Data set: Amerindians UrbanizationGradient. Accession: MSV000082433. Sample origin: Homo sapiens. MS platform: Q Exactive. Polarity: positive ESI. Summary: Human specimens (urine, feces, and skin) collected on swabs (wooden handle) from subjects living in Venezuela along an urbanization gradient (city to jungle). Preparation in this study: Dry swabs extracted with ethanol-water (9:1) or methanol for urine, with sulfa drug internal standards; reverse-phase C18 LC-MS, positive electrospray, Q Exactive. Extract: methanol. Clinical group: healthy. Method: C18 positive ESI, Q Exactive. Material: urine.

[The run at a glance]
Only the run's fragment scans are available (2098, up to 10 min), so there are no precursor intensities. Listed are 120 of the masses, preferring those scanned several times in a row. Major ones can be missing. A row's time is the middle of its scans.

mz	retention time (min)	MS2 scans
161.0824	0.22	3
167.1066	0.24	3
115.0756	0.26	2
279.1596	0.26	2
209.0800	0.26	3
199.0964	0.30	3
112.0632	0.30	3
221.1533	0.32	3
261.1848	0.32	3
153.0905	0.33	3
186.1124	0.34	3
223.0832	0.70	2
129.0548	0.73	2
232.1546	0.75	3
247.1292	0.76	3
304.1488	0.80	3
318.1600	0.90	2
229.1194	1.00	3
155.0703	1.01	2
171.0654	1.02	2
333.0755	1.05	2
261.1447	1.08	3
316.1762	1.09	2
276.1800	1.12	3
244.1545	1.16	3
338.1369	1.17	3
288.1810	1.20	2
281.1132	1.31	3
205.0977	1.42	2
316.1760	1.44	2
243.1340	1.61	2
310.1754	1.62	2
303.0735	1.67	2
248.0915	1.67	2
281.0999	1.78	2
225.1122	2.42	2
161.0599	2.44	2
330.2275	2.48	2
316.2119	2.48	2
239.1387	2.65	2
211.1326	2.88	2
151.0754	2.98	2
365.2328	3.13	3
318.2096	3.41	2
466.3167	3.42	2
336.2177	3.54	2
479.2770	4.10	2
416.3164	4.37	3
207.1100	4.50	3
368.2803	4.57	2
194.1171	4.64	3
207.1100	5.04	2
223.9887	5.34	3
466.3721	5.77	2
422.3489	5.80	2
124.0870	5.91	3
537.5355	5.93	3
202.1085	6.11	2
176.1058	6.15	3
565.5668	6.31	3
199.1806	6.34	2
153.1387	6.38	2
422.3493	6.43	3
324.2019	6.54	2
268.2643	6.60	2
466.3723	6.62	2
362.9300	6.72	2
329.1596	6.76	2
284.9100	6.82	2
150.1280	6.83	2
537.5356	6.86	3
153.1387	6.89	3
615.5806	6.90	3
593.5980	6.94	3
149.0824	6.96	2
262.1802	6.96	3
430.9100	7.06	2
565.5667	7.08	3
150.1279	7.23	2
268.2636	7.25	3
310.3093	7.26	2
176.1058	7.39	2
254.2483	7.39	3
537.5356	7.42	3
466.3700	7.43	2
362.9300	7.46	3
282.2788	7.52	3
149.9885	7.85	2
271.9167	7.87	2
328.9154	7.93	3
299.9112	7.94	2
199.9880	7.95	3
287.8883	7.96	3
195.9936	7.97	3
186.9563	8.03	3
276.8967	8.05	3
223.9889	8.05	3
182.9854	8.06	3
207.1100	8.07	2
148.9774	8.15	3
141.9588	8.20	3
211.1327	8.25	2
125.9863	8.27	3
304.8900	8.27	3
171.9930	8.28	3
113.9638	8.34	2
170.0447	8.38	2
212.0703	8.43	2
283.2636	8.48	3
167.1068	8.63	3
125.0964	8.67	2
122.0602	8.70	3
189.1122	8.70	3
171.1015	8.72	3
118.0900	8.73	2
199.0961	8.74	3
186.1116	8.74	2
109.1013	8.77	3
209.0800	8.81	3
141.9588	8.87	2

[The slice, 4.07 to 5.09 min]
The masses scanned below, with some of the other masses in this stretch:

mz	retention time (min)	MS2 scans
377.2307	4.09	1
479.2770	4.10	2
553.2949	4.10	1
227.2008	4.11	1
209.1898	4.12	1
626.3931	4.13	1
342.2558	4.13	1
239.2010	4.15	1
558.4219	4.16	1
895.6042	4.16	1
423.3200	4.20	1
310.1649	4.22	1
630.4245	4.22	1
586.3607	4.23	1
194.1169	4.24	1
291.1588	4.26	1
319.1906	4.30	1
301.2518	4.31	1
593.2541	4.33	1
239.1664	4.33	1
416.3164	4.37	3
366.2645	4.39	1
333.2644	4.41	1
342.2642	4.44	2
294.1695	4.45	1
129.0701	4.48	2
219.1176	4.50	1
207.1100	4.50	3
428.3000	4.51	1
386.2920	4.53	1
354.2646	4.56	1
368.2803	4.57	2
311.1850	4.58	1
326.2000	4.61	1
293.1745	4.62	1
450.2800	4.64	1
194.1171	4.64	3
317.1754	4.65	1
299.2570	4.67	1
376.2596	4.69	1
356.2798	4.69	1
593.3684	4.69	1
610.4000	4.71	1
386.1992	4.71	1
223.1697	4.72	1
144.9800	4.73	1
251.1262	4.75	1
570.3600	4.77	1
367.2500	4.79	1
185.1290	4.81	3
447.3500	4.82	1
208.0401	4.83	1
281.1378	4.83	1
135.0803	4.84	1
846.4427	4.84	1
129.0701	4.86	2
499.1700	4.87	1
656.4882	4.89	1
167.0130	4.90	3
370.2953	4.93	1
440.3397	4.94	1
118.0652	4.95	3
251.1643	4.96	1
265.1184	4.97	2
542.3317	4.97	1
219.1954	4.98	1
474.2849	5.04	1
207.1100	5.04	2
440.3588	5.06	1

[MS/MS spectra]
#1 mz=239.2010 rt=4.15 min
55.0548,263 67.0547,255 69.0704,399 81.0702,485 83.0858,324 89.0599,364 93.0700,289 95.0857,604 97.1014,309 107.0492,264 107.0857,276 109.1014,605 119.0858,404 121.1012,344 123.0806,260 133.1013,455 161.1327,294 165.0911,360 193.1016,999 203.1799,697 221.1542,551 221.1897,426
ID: Composition C15H27O2+; not identified further. (p = 1.00).
Annotated peaks:
- 221.1897 = C15H25O+ (loss of H2O)
- 203.1799 = C15H23+ (loss of 2 H2O)
- 161.1327 = C12H17+
- 123.0806 = C8H11O+
- 121.1012 = C9H13+
- 119.0858 = C9H11+
- 109.1014 = C8H13+
- 107.0857 = C8H11+
- 107.0492 = C7H7O+
- 97.1014 = C7H13+
- 95.0857 = C7H11+
- 93.0700 = C7H9+
- 83.0858 = C6H11+
- 81.0702 = C6H9+
- 69.0704 = C5H9+
- 67.0547 = C5H7+
- 55.0548 = C4H7+

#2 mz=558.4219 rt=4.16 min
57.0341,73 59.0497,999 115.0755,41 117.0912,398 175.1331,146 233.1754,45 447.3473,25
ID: C27H56O10, seen as [M+NH4]+; assigned to PPG (9), CC(O)COC(C)COC(C)COC(C)COC(C)COC(C)COC(C)COC(C)COC(C)CO. (p = 0.97). Class: Organooxygen compounds.
Ranked candidates for C27H56O10 [M+NH4]+:
- 0.97 PPG (9), CC(O)COC(C)COC(C)COC(C)COC(C)COC(C)COC(C)COC(C)COC(C)CO
- 0.03 not listed
Annotated peaks:
- 233.1754 = C12H25O4+
- 175.1331 = C9H19O3+
- 117.0912 = C6H13O2+
- 115.0755 = C6H11O2+
- 59.0497 = C3H7O+
- 57.0341 = C3H5O+

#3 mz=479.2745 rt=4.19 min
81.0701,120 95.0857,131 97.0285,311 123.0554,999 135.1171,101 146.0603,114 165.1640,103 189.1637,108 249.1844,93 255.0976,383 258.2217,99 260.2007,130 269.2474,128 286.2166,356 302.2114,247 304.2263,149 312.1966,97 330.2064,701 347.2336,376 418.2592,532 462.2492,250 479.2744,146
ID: Composition C25H39N2O7+; not identified further. (p = 0.92).
Annotated peaks:
- 479.2744 = C25H39N2O7+ (precursor)
- 462.2492 = C25H36NO7+ (loss of NH3)
- 418.2592 = C24H36NO5+ (loss of CH3NO2)
- 347.2336 = C20H31N2O3+
- 330.2064 = C20H28NO3+
- 312.1966 = C20H26NO2+
- 304.2263 = C19H30NO2+
- 302.2114 = C19H28NO2+
- 286.2166 = C19H28NO+
- 269.2474 = C17H33O2+
- 260.2007 = C17H26NO+
- 258.2217 = C18H28N+
- 255.0976 = C11H15N2O5+
- 249.1844 = C16H25O2+
- 189.1637 = C14H21+
- 165.1640 = C12H21+
- 146.0603 = C9H8NO+
- 135.1171 = C10H15+
- 123.0554 = C6H7N2O+
- 97.0285 = C5H5O2+
- 95.0857 = C7H11+
- 81.0701 = C6H9+

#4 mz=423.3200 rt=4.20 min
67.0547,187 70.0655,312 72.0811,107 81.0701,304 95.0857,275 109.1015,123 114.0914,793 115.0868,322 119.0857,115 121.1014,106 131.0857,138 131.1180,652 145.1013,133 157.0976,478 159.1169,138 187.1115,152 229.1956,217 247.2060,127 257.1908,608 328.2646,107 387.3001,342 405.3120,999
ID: C24H43N2O4+; most likely C24H42N2O4 as [M+H]+. No structure assigned. (p = 0.87).
Annotated peaks:
- 405.3120 = C24H41N2O3+ (loss of H2O)
- 387.3001 = C24H39N2O2+ (loss of 2 H2O)
- 328.2646 = C22H34NO+
- 247.2060 = C17H27O+
- 229.1956 = C17H25+
- 187.1115 = C13H15O+
- 159.1169 = C12H15+
- 157.0976 = C7H13N2O2+
- 145.1013 = C11H13+
- 131.1180 = C6H15N2O+
- 131.0857 = C10H11+
- 121.1014 = C9H13+
- 119.0857 = C9H11+
- 115.0868 = C5H11N2O+
- 114.0914 = C6H12NO+
- 109.1015 = C8H13+
- 95.0857 = C7H11+
- 81.0701 = C6H9+
- 72.0811 = C4H10N+
- 70.0655 = C4H8N+
- 67.0547 = C5H7+

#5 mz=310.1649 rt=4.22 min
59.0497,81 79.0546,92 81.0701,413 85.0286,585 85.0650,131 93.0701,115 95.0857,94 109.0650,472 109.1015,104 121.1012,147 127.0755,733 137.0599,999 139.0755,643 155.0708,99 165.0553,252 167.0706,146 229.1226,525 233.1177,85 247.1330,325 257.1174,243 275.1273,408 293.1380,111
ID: Composition C16H24NO5+; not identified further. (p = 1.00).
Annotated peaks:
- 293.1380 = C16H21O5+ (loss of NH3)
- 275.1273 = C16H19O4+ (loss of H2O + NH3)
- 257.1174 = C16H17O3+ (loss of 2 H2O + NH3)
- 247.1330 = C15H19O3+ (loss of CH5NO2)
- 233.1177 = C14H17O3+ (loss of C2H7NO2)
- 229.1226 = C15H17O2+
- 167.0706 = C9H11O3+
- 165.0553 = C9H9O3+
- 155.0708 = C8H11O3+
- 139.0755 = C8H11O2+
- 137.0599 = C8H9O2+
- 127.0755 = C7H11O2+
- 121.1012 = C9H13+
- 109.1015 = C8H13+
- 109.0650 = C7H9O+
- 95.0857 = C7H11+
- 93.0701 = C7H9+
- 85.0650 = C5H9O+
- 85.0286 = C4H5O2+
- 81.0701 = C6H9+
- 79.0546 = C6H7+
- 59.0497 = C3H7O+

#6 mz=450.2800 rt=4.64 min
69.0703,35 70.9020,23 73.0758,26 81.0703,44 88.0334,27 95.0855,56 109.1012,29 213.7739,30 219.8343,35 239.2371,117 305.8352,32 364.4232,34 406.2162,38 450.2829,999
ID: Fragments with one fitting formula: 109.1012 C8H13+, 95.0855 C7H11+, 81.0703 C6H9+, 73.0758 C3H9N2+, 69.0703 C5H9+. No formula scored well. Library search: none.

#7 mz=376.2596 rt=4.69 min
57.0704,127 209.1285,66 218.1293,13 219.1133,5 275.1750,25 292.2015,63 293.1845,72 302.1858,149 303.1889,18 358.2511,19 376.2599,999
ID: [M+H]+ of C21H33N3O3, probably CC(C)(C)C(=O)Nc1cc(NC(=O)C(C)(C)C)cc(NC(=O)C(C)(C)C)c1. (p = 0.76). Class: Benzene and substituted derivatives.
Ranked candidates for C21H33N3O3 [M+H]+:
- 0.76 CC(C)(C)C(=O)Nc1cc(NC(=O)C(C)(C)C)cc(NC(=O)C(C)(C)C)c1
- 0.24 not listed
Annotated peaks:
- 376.2599 = C21H34N3O3+ (precursor)
- 358.2511 = C21H32N3O2+ (loss of H2O)
- 302.1858 = C17H24N3O2+ (loss of C4H10O)
- 292.2015 = C16H26N3O2+ from *Nc1cc(NC(=O)C(C)(C)C)cc(NC(=O)C(C)(C)C)c1
- 275.1750 = C16H23N2O2+ from *c1cc(NC(=O)C(C)(C)C)cc(NC(=O)C(C)(C)C)c1
- 218.1293 = C12H16N3O+
- 209.1285 = C11H17N2O2+
- 57.0704 = C4H9+ from *C(C)(C)C

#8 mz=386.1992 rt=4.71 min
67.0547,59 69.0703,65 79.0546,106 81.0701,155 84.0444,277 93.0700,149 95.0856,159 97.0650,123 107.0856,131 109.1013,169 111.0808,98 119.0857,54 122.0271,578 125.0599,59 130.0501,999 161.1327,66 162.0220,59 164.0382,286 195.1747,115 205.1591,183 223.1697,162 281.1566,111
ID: C19H32NO5S+; most likely C19H31NO5S as [M+H]+. No structure assigned. (p = 0.77). Class: Carboxylic acids and derivatives.
Annotated peaks:
- 281.1566 = C16H25O2S+
- 223.1697 = C14H23O2+
- 205.1591 = C14H21O+
- 195.1747 = C13H23O+
- 164.0382 = C5H10NO3S+
- 162.0220 = C5H8NO3S+
- 161.1327 = C12H17+
- 130.0501 = C5H8NO3+
- 125.0599 = C7H9O2+
- 122.0271 = C3H8NO2S+
- 119.0857 = C9H11+
- 111.0808 = C7H11O+
- 109.1013 = C8H13+
- 107.0856 = C8H11+
- 97.0650 = C6H9O+
- 95.0856 = C7H11+
- 93.0700 = C7H9+
- 84.0444 = C4H6NO+
- 81.0701 = C6H9+
- 79.0546 = C6H7+
- 69.0703 = C5H9+
- 67.0547 = C5H7+

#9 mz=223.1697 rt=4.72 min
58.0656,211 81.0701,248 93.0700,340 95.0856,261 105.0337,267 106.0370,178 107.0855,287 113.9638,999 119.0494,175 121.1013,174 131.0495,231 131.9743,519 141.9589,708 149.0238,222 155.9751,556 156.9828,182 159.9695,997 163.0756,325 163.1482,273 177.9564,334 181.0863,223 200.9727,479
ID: Tentative composition C14H23O2+. Some main peaks are unassigned, so the spectrum may be mixed.

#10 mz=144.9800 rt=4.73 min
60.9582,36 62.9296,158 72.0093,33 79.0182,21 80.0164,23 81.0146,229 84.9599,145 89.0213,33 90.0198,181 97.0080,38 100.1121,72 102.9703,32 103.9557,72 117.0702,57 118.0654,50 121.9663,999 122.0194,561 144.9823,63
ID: Reads as inorganic or metal-containing ion. This scan alone may not settle the call. (p = 0.78)

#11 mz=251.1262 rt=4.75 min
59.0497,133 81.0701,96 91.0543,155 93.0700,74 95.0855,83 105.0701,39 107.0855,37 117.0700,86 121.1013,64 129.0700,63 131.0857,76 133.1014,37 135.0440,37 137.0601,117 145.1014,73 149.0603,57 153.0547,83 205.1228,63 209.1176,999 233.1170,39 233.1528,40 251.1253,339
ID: Tentatively the lipid FA 12:2;O2 (C12H20O4, [M+Na]+). This ion alone may not settle the call. (p = 0.61).
Annotated peaks:
- 251.1253 = C12H20NaO4+ (precursor)
- 209.1176 = C12H17O3+
- 153.0547 = C8H9O3+
- 149.0603 = C9H9O2+
- 145.1014 = C11H13+
- 137.0601 = C8H9O2+
- 131.0857 = C10H11+
- 129.0700 = C10H9+
- 121.1013 = C9H13+
- 117.0700 = C9H9+
- 95.0855 = C7H11+
- 93.0700 = C7H9+
- 91.0543 = C7H7+
- 81.0701 = C6H9+
- 59.0497 = C3H7O+

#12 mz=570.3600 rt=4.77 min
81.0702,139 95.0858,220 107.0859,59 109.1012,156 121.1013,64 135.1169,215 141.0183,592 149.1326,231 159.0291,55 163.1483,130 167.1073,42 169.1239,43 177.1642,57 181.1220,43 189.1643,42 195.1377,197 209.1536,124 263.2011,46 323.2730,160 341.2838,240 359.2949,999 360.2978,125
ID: Fragments with one fitting formula: 163.1483 C12H19+, 149.1326 C11H17+, 135.1169 C10H15+, 121.1013 C9H13+, 109.1012 C8H13+, 107.0859 C8H11+, 95.0858 C7H11+, 81.0702 C6H9+. Formula candidates: C37H48NO4+ 0.24. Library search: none.

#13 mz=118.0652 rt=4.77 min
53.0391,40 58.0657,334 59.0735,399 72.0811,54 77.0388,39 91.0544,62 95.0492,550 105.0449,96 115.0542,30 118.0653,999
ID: Composition C8H8N+; not identified further.

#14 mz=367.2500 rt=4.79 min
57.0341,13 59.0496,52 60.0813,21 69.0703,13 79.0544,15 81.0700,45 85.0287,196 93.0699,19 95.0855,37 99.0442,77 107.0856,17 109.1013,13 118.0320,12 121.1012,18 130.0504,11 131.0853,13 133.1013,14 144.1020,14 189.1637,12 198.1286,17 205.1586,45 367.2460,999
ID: Tentative composition C21H35O5+. This scan alone may not settle the call. (p = 0.78).
Annotated peaks:
- 367.2460 = C21H35O5+ (precursor)
- 205.1586 = C14H21O+
- 189.1637 = C14H21+
- 133.1013 = C10H13+
- 131.0853 = C10H11+
- 121.1012 = C9H13+
- 109.1013 = C8H13+
- 107.0856 = C8H11+
- 99.0442 = C5H7O2+
- 95.0855 = C7H11+
- 93.0699 = C7H9+
- 85.0287 = C4H5O2+
- 81.0700 = C6H9+
- 79.0544 = C6H7+
- 69.0703 = C5H9+
- 59.0496 = C3H7O+
- 57.0341 = C3H5O+

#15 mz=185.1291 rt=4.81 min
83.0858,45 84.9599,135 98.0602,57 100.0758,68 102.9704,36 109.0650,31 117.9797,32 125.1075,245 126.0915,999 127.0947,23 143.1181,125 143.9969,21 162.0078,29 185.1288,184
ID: C9H17N2O2+; most likely C9H16N2O2 as [M+H]+. No structure assigned. (p = 0.87).
Ranked candidates for C9H16N2O2 [M+H]+:
- 0.43 N-[3-(2-oxopyrrolidin-1-yl)propyl]acetamide, CC(=O)NCCCN1CCCC1=O
- 0.57 not listed
Annotated peaks:
- 185.1288 = C9H17N2O2+ (precursor)
- 143.1181 = C7H15N2O+ (loss of C2H2O)
- 126.0915 = C7H12NO+ (loss of C2H5NO)
- 125.1075 = C7H13N2+ (loss of C2H4O2)
- 100.0758 = C5H10NO+ (loss of C4H7NO)
- 98.0602 = C5H8NO+ (loss of C4H9NO)
- 83.0858 = C6H11+

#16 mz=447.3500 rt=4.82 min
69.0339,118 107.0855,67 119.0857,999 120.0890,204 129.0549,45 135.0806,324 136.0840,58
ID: Fragments with one fitting formula: 135.0806 C9H11O+, 119.0857 C9H11+, 107.0855 C8H11+, 69.0339 C4H5O+. Formula candidates: C25H51O4S+ 0.21. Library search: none.

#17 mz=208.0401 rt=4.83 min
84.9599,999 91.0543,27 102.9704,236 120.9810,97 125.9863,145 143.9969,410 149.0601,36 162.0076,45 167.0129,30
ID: Likely calcium adduct ion: CaC7H10N3O2+. (p = 0.80)

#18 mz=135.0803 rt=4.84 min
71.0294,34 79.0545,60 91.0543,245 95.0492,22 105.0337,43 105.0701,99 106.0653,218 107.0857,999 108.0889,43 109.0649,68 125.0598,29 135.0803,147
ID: C9H11O+; most likely C9H10O as [M+H]+. No structure assigned. (p = 0.87). Class: Benzene and substituted derivatives.
Ranked candidates for C9H10O [M+H]+:
- 0.15 3,4-Dimethylbenzaldehyde, Cc1ccc(C=O)cc1C
- 0.07 2,4-Dimethylbenzaldehyde, Cc1ccc(C=O)c(C)c1
- 0.04 3,5-Dimethylbenzaldehyde, Cc1cc(C)cc(C=O)c1
- 0.74 not listed
Annotated peaks:
- 135.0803 = C9H11O+ (precursor)
- 109.0649 = C7H9O+ (loss of C2H2)
- 107.0857 = C8H11+ (loss of CO)
- 105.0701 = C8H9+ (loss of CH2O)
- 105.0337 = C7H5O+ (loss of C2H6)
- 91.0543 = C7H7+ (loss of C2H4O)
- 79.0545 = C6H7+ (loss of C3H4O)

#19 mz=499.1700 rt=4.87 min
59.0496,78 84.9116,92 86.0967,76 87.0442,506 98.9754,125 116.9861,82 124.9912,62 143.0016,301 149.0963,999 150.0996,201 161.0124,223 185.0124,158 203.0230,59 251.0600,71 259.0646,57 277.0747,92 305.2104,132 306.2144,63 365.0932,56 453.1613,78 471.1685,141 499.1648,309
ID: Fragments with one fitting formula: 149.0963 C10H13O+, 87.0442 C4H7O2+, 86.0967 C5H12N+, 59.0496 C3H7O+. No formula scored well. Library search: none.

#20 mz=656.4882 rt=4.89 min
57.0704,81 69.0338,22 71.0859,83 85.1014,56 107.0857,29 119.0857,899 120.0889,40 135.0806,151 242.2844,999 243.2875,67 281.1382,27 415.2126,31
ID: Formula candidates: C40H66NO6+ 0.81. Assuming C40H66NO6+: fragment formulas: 242.2844 C16H36N+, 135.0806 C9H11O+, 119.0857 C9H11+, 85.1014 C6H13+, 71.0859 C5H11+, 57.0704 C4H9+. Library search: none.

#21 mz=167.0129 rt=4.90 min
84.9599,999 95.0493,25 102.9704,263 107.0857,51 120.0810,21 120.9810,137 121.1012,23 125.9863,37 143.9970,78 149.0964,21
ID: Reads as inorganic or metal-containing ion. (p = 0.80)

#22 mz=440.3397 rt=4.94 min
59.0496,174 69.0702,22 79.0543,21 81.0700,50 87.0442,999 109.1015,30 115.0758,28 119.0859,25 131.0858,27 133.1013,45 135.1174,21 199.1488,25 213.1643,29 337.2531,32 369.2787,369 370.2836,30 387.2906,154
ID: Tentative composition C25H46NO5+. This scan alone may not settle the call. (p = 0.55).
Annotated peaks:
- 387.2906 = C25H39O3+ (loss of 2 H2O + NH3)
- 369.2787 = C25H37O2+
- 133.1013 = C10H13+
- 87.0442 = C4H7O2+
- 81.0700 = C6H9+
- 59.0496 = C3H7O+

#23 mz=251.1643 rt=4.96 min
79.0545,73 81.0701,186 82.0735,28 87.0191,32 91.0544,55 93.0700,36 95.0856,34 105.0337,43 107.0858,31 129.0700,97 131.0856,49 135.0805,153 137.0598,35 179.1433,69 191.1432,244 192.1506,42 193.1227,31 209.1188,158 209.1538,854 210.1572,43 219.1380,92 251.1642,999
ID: C15H23O3+; most likely C15H22O3 as [M+H]+. No structure assigned. (p = 0.75).
Annotated peaks:
- 251.1642 = C15H23O3+ (precursor)
- 219.1380 = C14H19O2+ (loss of CH4O)
- 209.1538 = C13H21O2+ (loss of C2H2O)
- 191.1432 = C13H19O+ (loss of C2H4O2)
- 179.1433 = C12H19O+ (loss of C3H4O2)
- 137.0598 = C8H9O2+
- 135.0805 = C9H11O+
- 131.0856 = C10H11+
- 129.0700 = C10H9+
- 105.0337 = C7H5O+
- 93.0700 = C7H9+
- 91.0544 = C7H7+
- 81.0701 = C6H9+
- 79.0545 = C6H7+

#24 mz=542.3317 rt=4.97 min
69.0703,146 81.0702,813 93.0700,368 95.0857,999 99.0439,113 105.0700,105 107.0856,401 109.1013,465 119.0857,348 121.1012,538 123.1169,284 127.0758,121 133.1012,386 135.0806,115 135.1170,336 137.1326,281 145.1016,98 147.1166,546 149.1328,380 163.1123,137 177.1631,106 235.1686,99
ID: Formula candidates: C28H48NO9+ 0.71. Assuming C28H48NO9+: assigned ions: 235.1686 C15H23O2+, 177.1631 C13H21+, 163.1123 C11H15O+, 149.1328 C11H17+, 147.1166 C11H15+, 145.1016 C11H13+, 137.1326 C10H17+, 135.1170 C10H15+, 135.0806 C9H11O+, 133.1012 C10H13+, 127.0758 C7H11O2+, 123.1169 C9H15+, 121.1012 C9H13+, 119.0857 C9H11+, 109.1013 C8H13+, 107.0856 C8H11+, 105.0700 C8H9+, 99.0439 C5H7O2+, 95.0857 C7H11+, 93.0700 C7H9+, 81.0702 C6H9+, 69.0703 C5H9+. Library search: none.

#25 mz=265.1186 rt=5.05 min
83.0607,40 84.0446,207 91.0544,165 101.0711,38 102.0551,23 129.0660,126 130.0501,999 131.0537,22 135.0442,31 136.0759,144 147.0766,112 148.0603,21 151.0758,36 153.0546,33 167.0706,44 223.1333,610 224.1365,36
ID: [M+H]+ of C13H16N2O4, probably Phenylacetylglutamine, NC(=O)CCC(NC(=O)Cc1ccccc1)C(=O)O. (p = 0.83). Class: Carboxylic acids and derivatives.
Ranked candidates for C13H16N2O4 [M+H]+:
- 0.83 Phenylacetylglutamine, NC(=O)CCC(NC(=O)Cc1ccccc1)C(=O)O
- 0.17 not listed
Annotated peaks:
- 167.0706 = C9H11O3+ (loss of C4H6N2O)
- 147.0766 = C5H11N2O3+ from *NC(CCC(N)=O)C(=O)O
- 136.0759 = C8H10NO+ from *NC(=O)Cc1ccccc1
- 130.0501 = C5H8NO3+ from *C(CCC(N)=O)C(=O)O
- 129.0660 = C5H9N2O2+
- 91.0544 = C7H7+ benzyl/tropylium
- 84.0446 = C4H6NO+

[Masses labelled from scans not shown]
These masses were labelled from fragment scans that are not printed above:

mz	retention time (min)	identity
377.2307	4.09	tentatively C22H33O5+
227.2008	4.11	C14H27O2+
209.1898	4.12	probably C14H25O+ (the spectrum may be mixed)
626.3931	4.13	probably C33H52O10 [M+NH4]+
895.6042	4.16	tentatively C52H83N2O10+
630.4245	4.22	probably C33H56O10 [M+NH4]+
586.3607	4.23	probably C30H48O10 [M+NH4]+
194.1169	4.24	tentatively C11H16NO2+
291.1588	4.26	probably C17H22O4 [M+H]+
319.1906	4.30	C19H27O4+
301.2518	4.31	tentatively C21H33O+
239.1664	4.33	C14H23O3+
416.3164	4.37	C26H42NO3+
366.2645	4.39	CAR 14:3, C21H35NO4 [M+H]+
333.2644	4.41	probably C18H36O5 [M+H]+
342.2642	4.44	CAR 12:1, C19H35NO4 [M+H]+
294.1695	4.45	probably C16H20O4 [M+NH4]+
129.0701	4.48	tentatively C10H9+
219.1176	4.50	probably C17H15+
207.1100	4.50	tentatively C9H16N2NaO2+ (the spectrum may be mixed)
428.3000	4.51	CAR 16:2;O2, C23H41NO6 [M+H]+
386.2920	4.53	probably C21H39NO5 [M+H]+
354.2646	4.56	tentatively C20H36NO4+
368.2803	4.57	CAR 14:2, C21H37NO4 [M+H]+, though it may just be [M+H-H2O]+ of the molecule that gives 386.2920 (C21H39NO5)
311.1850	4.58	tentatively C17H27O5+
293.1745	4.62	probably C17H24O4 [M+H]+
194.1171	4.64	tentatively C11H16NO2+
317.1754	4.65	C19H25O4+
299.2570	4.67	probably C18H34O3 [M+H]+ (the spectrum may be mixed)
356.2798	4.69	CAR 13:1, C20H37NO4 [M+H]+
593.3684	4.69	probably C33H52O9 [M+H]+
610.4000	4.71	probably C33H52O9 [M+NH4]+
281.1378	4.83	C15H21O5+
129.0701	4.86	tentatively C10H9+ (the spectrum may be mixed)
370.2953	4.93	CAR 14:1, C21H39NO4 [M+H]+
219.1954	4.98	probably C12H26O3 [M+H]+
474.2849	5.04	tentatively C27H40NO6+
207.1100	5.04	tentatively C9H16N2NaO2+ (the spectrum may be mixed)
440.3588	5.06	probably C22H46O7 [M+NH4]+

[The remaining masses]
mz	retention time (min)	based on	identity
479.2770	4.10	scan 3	C25H39N2O7+
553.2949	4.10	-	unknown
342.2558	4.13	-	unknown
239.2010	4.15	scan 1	C15H27O2+
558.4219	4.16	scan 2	PPG (9), C27H56O10 [M+NH4]+, usually a lab contaminant
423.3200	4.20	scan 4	probably C24H42N2O4 [M+H]+
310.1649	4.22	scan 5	C16H24NO5+
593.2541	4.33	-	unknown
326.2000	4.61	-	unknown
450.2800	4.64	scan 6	unknown
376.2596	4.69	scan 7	likely CC(C)(C)C(=O)Nc1cc(NC(=O)C(C)(C)C)cc(NC(=O)C(C)(C)C)c1, C21H33N3O3 [M+H]+, usually a lab contaminant
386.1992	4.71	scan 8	probably C19H31NO5S [M+H]+
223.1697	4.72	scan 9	tentatively C14H23O2+ (the spectrum may be mixed)
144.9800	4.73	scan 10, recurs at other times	probably an inorganic or metal-containing ion (perhaps background, or a peak's tail)
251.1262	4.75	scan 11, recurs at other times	tentatively FA 12:2;O2, C12H20O4 [M+Na]+ (perhaps background, or a peak's tail)
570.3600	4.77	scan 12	unknown
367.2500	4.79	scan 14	tentatively C21H35O5+
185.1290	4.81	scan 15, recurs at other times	probably C9H16N2O2 [M+H]+ (perhaps background, or a peak's tail)
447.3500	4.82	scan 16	unknown
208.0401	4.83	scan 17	probably a calcium adduct ion
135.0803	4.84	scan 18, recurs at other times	probably C9H10O [M+H]+ (perhaps background, or a peak's tail)
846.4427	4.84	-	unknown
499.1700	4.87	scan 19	unknown
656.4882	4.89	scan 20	unknown
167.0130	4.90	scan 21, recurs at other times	probably an inorganic or metal-containing ion (perhaps background, or a peak's tail)
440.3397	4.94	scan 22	tentatively C25H46NO5+
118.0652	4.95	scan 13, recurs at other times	probably C8H8N+ (perhaps background, or a peak's tail)
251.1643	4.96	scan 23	probably C15H22O3 [M+H]+
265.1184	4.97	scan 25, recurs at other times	likely Phenylacetylglutamine, C13H16N2O4 [M+H]+ (perhaps background, or a peak's tail)
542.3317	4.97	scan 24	unknown